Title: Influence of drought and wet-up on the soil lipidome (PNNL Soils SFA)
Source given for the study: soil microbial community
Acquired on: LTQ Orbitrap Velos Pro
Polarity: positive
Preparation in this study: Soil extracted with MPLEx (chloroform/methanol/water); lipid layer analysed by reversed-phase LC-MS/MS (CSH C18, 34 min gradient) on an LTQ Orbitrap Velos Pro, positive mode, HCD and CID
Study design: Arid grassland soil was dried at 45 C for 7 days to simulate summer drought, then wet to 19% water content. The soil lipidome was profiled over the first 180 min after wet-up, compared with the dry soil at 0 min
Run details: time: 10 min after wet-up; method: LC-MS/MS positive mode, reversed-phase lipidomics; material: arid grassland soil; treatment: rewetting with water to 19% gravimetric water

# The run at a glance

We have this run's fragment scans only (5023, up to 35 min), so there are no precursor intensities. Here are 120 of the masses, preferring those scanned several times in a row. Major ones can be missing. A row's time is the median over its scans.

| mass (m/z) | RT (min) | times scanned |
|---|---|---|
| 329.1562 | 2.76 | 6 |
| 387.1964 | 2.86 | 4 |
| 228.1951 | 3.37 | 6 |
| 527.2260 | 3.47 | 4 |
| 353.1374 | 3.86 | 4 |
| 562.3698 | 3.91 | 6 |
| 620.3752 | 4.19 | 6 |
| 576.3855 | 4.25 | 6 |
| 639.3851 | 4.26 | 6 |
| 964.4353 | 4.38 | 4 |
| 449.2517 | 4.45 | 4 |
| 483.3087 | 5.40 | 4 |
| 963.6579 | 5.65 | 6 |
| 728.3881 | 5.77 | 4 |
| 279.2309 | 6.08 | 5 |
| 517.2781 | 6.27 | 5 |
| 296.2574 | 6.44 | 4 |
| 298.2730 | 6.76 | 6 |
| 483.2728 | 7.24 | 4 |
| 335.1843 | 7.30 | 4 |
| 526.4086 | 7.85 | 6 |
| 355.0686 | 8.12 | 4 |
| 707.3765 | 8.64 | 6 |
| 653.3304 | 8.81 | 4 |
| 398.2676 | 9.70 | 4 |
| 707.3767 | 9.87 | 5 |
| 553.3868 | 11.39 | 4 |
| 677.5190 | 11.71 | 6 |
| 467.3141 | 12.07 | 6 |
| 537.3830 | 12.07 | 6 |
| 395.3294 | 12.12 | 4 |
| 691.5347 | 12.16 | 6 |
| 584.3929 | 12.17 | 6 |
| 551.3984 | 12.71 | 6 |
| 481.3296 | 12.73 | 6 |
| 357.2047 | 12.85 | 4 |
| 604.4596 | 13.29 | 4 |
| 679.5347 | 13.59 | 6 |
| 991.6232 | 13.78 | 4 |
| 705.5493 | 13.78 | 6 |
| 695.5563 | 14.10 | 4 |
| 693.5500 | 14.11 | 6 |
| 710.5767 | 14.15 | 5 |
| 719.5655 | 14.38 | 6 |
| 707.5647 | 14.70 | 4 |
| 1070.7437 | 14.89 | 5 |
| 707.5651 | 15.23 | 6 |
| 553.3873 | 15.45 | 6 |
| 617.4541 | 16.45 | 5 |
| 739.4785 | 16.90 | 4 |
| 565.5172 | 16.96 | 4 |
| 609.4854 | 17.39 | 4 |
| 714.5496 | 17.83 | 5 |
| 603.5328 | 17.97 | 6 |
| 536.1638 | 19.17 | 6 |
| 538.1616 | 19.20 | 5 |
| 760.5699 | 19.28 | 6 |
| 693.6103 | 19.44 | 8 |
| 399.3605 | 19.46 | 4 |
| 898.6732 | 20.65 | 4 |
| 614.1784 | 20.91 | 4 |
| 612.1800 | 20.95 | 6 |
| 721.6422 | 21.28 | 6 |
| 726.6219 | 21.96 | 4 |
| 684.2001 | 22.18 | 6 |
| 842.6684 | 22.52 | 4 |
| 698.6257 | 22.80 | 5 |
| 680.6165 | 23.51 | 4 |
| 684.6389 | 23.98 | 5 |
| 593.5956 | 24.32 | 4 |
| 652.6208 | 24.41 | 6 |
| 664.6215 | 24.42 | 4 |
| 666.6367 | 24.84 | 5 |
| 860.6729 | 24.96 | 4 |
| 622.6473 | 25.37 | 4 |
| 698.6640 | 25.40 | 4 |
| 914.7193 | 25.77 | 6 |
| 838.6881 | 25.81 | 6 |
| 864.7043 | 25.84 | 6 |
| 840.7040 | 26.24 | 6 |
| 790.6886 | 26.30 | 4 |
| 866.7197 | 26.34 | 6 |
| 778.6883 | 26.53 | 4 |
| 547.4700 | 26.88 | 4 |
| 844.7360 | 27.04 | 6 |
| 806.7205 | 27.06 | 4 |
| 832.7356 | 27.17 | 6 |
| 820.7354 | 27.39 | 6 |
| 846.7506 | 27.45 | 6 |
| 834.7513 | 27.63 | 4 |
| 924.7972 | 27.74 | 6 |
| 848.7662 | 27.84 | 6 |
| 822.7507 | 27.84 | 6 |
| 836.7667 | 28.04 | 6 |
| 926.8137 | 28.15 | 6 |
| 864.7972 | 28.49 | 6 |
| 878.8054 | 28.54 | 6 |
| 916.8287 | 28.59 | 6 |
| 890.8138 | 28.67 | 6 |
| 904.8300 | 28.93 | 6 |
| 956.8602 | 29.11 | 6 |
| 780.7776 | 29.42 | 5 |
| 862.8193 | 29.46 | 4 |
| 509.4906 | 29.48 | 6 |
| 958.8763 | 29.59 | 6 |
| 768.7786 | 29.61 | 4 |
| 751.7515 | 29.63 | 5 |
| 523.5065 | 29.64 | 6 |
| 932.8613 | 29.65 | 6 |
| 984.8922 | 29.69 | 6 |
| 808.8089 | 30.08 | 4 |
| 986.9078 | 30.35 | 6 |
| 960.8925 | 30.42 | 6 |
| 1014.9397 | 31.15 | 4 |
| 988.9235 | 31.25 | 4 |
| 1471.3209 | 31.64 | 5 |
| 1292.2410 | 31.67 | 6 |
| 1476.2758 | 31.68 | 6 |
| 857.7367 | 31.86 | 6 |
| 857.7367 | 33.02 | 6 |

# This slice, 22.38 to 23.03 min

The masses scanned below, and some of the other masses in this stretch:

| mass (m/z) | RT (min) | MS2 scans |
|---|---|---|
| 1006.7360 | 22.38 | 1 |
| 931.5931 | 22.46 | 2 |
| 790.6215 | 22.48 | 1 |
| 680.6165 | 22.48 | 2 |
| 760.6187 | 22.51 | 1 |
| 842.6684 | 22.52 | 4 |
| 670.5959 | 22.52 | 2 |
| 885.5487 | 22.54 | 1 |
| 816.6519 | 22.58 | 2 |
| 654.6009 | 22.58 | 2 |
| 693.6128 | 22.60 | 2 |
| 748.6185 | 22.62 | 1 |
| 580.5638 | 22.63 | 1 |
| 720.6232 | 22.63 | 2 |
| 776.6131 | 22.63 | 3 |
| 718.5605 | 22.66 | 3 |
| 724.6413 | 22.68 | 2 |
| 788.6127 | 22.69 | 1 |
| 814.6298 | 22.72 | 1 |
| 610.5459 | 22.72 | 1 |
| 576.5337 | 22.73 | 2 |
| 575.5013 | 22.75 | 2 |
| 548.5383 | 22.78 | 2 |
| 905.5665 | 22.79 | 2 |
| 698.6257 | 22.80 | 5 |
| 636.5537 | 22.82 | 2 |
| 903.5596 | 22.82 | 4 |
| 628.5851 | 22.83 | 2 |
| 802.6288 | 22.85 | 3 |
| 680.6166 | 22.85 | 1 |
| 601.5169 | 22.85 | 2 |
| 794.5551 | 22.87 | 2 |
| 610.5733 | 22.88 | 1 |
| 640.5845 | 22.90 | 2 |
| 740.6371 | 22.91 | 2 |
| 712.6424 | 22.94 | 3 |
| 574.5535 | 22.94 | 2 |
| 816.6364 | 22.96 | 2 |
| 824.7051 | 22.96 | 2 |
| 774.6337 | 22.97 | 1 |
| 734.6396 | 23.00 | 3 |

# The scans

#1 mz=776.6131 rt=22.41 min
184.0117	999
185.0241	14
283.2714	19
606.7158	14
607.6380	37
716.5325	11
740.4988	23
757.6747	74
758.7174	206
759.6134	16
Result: Ion formula probably C43H87NO8P+. Class: Glycerophospholipids. A better scan would help confirm this.

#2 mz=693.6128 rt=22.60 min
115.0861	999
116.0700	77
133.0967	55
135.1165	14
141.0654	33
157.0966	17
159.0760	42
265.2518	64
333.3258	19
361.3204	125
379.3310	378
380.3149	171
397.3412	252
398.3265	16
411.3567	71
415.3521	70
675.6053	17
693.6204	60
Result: C42H81N2O5+; most likely C42H80N2O5 as [M+H]+. No structure assigned.
Chance of each structure for C42H80N2O5 [M+H]+:
- CCCCCCCCCCCCCCCC(CC(=O)NC(CCCN)C(=O)O)OC(=O)CCCCCCCCCC1CC1CCCCCC (0.24)
- CCCCCCCCCC=CCCCCCCCC(=O)OC(CCCCCCCCC)CCCCCCCC(=O)NC(CCCN)C(=O)O (0.03)
- CCCCCCCCC=CCCCCCCCCC(=O)OC(CCCCCCCCCCCCCCC)CC(=O)NC(CCCN)C(=O)O (in silico) (0.03)
- something else (0.70)
Peaks:
- 115.0861 C5H11N2O+
- 116.0700 C5H10NO2+
- 133.0967 C5H13N2O2+
- 159.0760 C6H11N2O3+
- 265.2518 C18H33O+
- 361.3204 C23H41N2O+
- 379.3310 C23H43N2O2+
- 380.3149 C23H42NO3+
- 397.3412 C23H45N2O3+
- 411.3567 C24H47N2O3+
- 415.3521 C23H47N2O4+

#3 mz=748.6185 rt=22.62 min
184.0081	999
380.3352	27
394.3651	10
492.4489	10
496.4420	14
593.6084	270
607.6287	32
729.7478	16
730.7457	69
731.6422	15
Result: Ion formula probably C42H87NO7P+. A better scan would help confirm this.

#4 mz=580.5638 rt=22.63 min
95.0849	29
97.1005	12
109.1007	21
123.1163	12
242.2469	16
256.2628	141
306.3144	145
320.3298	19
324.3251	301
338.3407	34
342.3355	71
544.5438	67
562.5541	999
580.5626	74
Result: Tentatively the lipid Cer 37:1;O2 (C37H73NO3, [M+H]+).
Peaks:
- 256.2628 C16H34NO+
- 306.3144 C21H40N+
- 324.3251 C21H42NO+
- 342.3355 C21H44NO2+
- 544.5438 C37H70NO+ (loss of 2 H2O)
- 562.5541 C37H72NO2+ (loss of H2O)
- 580.5626 C37H74NO3+ (precursor)

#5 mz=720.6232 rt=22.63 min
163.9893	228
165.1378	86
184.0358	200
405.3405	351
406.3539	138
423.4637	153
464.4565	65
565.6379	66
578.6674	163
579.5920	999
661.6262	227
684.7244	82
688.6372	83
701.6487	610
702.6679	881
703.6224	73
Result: Ion formula probably C41H87NO6P+. A better scan would help confirm this.

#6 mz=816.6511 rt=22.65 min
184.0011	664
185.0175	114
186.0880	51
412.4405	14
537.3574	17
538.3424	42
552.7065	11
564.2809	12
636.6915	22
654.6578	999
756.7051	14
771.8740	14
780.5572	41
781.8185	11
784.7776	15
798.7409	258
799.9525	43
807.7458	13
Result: Ion formula probably C46H90NO10+. A better scan would help confirm this.

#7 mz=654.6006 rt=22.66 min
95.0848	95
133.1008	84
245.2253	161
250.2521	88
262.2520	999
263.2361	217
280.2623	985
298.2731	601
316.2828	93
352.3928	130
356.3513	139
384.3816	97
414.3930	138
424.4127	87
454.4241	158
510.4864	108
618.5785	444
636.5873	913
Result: C40H80NO5+; most likely C40H79NO5 as [M+H]+. No structure assigned.
Peaks:
- 95.0848 C7H11+
- 133.1008 C10H13+
- 245.2253 C18H29+
- 250.2521 C17H32N+
- 262.2520 C18H32N+
- 263.2361 C18H31O+
- 280.2623 C18H34NO+
- 298.2731 C18H36NO2+
- 316.2828 C18H38NO3+
- 352.3928 C24H50N+
- 356.3513 C22H46NO2+
- 384.3816 C24H50NO2+
- 414.3930 C25H52NO3+
- 424.4127 C27H54NO2+
- 454.4241 C28H56NO3+
- 510.4864 C32H64NO3+
- 618.5785 C40H76NO3+ (loss of 2 H2O)
- 636.5873 C40H78NO4+ (loss of H2O)

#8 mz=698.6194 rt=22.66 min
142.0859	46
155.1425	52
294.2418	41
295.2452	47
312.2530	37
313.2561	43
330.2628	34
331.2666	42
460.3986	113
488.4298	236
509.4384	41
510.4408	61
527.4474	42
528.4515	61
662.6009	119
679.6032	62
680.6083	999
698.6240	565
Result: Reads as inorganic or metal-containing ion. A better scan would help confirm this.

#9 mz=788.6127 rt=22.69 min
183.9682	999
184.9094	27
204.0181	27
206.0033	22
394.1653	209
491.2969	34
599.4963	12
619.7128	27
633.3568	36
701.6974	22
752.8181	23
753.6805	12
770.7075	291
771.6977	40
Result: Ion formula probably C44H87NO8P+. Much of the strong signal is not assigned to this ion.

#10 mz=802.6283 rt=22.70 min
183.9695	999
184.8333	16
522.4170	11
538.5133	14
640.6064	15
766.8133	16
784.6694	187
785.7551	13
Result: Ion formula probably C45H89NO8P+. Much of the strong signal is not assigned to this ion.

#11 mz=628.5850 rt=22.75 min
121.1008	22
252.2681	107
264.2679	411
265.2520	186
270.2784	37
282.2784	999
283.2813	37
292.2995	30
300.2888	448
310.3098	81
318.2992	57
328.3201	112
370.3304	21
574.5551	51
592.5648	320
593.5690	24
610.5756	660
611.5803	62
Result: C38H78NO5+; most likely C38H77NO5 as [M+H]+. No structure assigned.
Peaks:
- 252.2681 C17H34N+
- 264.2679 C18H34N+
- 265.2520 C18H33O+
- 282.2784 C18H36NO+
- 300.2888 C18H38NO2+
- 310.3098 C20H40NO+
- 318.2992 C18H40NO3+
- 328.3201 C20H42NO2+
- 574.5551 C38H72NO2+ (loss of 3 H2O)
- 592.5648 C38H74NO3+ (loss of 2 H2O)
- 610.5756 C38H76NO4+ (loss of H2O)

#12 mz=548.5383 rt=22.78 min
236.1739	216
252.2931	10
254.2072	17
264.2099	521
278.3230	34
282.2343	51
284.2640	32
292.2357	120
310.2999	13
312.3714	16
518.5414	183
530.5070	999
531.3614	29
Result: The ion is C36H70NO2+. A better scan would help confirm this.

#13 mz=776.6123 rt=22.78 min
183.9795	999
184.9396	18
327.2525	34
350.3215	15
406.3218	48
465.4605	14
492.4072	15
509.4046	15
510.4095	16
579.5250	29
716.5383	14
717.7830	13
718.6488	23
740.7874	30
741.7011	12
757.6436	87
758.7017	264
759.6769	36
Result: Ion formula probably C43H87NO8P+. Class: Glycerophospholipids. A better scan would help confirm this.

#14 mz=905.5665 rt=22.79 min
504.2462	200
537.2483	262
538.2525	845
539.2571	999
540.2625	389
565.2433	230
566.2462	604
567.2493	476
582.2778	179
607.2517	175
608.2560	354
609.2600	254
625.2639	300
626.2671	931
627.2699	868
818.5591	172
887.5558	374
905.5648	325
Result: [M+H]+ of C55H74N4O7; a weak lead is C=Cc1c(C)c2cc3nc(c4c5nc(cc6[nH]c(cc1[nH]2)c(C)c6CC)C(C)=C5C(=O)OC4(O)C(=O)OC)C(CCC(=O)OCC=C(C)CCCC(C)CCCC(C)CCCC(C)C)C3C or something close to it. What was isolated is the M+2 isotope of that ion.

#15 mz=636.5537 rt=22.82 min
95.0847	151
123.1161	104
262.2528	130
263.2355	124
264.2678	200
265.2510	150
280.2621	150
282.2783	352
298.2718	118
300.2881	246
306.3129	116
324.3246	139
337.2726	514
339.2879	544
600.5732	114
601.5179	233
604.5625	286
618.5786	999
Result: The ion is C39H74NO5+.
Peaks:
- 95.0847 C7H11+
- 123.1161 C9H15+
- 262.2528 C18H32N+
- 263.2355 C18H31O+
- 264.2678 C18H34N+
- 265.2510 C18H33O+
- 280.2621 C18H34NO+
- 282.2783 C18H36NO+
- 298.2718 C18H36NO2+
- 300.2881 C18H38NO2+
- 324.3246 C21H42NO+
- 337.2726 C21H37O3+
- 339.2879 C21H39O3+
- 601.5179 C39H69O4+ (loss of H2O + NH3)

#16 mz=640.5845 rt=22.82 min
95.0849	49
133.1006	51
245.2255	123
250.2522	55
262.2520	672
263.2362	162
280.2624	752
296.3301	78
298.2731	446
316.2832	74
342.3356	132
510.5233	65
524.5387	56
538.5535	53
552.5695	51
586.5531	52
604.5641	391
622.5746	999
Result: Tentatively the lipid Cer 39:1;O4 (C39H77NO5, [M+H]+).
Peaks:
- 95.0849 C7H11+
- 133.1006 C10H13+
- 245.2255 C18H29+
- 250.2522 C17H32N+
- 262.2520 C18H32N+
- 263.2362 C18H31O+
- 280.2624 C18H34NO+
- 296.3301 C20H42N+
- 298.2731 C18H36NO2+
- 316.2832 C18H38NO3+
- 342.3356 C21H44NO2+
- 510.5233 C33H68NO2+
- 524.5387 C34H70NO2+
- 538.5535 C35H72NO2+
- 552.5695 C36H74NO2+ (loss of C3H4O3)
- 586.5531 C39H72NO2+ (loss of 3 H2O)
- 604.5641 C39H74NO3+ (loss of 2 H2O)
- 622.5746 C39H76NO4+ (loss of H2O)

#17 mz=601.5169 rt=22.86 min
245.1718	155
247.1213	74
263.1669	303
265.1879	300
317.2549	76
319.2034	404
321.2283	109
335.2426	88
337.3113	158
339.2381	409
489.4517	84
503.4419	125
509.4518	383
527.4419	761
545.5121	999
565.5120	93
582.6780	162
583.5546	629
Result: Ion formula probably C39H69O4+.

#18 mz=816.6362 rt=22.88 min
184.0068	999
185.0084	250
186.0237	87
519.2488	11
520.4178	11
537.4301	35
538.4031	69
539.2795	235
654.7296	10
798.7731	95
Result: Ion formula probably C46H89NO8P+. What was isolated is the M+2 isotope of that ion.

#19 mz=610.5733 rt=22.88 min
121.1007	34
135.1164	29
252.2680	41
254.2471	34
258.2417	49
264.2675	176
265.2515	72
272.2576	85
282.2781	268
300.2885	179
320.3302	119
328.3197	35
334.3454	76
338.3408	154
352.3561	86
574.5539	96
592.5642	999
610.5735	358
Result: Appears at about the same time as scan 11, and together they fit one molecule, C38H77NO5, as [M+H]+ there and [M+H-H2O]+ here. The ion is then C38H76NO4+.
Peaks:
- 252.2680 C17H34N+
- 258.2417 C15H32NO2+
- 264.2675 C18H34N+
- 265.2515 C18H33O+
- 272.2576 C16H34NO2+
- 282.2781 C18H36NO+
- 300.2885 C18H38NO2+
- 320.3302 C22H42N+
- 334.3454 C23H44N+
- 338.3408 C22H44NO+
- 352.3561 C23H46NO+
- 574.5539 C38H72NO2+ (loss of 2 H2O)
- 592.5642 C38H74NO3+ (loss of H2O)
- 610.5735 C38H76NO4+ (precursor)

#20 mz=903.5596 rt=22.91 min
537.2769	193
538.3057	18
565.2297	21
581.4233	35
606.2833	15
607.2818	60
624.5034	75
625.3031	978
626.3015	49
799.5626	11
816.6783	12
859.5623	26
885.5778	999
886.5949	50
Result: Ion formula probably C55H75N4O7+. A better scan would help confirm this.
Peaks:
- 537.2769 C39H37O2+
- 625.3031 C38H43NO7+•

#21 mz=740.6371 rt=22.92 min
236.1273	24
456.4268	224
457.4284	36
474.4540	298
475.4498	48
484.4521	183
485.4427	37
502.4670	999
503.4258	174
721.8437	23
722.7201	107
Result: The ion is C44H86NO7+. A better scan would help confirm this.

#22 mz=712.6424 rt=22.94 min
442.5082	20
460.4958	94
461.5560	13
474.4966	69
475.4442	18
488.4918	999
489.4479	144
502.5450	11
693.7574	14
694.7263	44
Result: Tentative formulas, best first: C43H86NO6+, score 0.42.

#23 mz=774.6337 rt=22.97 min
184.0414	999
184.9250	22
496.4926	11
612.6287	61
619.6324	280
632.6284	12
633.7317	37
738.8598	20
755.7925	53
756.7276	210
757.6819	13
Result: Ion formula probably C44H89NO7P+. A better scan would help confirm this. Much of the strong signal is not assigned to this ion.

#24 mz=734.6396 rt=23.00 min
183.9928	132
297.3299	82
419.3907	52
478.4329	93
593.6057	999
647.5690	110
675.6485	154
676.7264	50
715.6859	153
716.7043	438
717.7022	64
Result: Tentatively the lipid PC O-34:0 (C42H88NO6P, [M+H]+). A better scan would help confirm this.
Peaks:
- 647.5690 C38H80O5P+ (loss of C4H9NO)

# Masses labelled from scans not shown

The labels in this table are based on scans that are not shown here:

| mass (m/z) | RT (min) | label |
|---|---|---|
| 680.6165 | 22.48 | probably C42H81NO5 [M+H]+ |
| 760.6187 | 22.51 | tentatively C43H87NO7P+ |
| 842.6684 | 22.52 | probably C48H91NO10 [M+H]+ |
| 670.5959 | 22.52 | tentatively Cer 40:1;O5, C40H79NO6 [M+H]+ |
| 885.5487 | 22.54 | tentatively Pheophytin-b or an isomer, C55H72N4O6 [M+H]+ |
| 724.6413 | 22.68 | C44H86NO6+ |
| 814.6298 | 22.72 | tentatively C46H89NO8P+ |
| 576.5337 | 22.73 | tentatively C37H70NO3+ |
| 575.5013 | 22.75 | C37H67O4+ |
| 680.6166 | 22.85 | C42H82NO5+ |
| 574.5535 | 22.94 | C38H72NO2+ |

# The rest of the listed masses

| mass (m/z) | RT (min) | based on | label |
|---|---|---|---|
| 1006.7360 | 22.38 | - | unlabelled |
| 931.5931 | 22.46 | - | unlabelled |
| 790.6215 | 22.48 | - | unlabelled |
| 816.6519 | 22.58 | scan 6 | tentatively C46H90NO10+ |
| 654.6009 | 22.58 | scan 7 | probably C40H79NO5 [M+H]+ |
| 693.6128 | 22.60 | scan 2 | probably C42H80N2O5 [M+H]+ |
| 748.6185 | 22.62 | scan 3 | tentatively C42H87NO7P+ |
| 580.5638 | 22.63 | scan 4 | tentatively Cer 37:1;O2, C37H73NO3 [M+H]+ |
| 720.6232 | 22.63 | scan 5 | tentatively C41H87NO6P+ |
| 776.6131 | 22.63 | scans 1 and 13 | tentatively C43H87NO8P+ |
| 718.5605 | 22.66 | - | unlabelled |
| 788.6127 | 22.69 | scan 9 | tentatively C44H87NO8P+ (the spectrum may be mixed) |
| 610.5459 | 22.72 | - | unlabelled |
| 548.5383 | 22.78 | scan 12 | probably C36H70NO2+ |
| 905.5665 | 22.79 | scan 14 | perhaps an isotope peak of C55H75N4O7+ |
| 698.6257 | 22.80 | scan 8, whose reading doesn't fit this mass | unlabelled |
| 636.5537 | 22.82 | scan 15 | C39H74NO5+ |
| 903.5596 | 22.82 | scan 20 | tentatively C55H75N4O7+ |
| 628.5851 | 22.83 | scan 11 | probably C38H77NO5 [M+H]+ |
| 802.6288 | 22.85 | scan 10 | tentatively C45H89NO8P+ (the spectrum may be mixed) |
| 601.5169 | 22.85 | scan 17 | tentatively C39H69O4+ |
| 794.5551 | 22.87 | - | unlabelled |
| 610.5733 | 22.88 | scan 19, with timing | probably [M+H-H2O]+ of the molecule that gives 628.5851 (C38H77NO5) |
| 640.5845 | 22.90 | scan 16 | tentatively Cer 39:1;O4, C39H77NO5 [M+H]+ |
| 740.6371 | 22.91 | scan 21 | probably C44H86NO7+ |
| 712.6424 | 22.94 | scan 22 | unlabelled |
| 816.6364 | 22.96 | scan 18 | perhaps an isotope peak of C46H89NO8P+ |
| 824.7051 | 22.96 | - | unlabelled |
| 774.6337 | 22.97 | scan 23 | tentatively C44H89NO7P+ (the spectrum may be mixed) |
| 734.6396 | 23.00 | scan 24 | tentatively PC O-34:0, C42H88NO6P [M+H]+ |

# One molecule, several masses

- At 22.83 min, 2 masses probably come from one molecule, C38H77NO5: 628.5851 [M+H]+ and 610.5733 [M+H-H2O]+.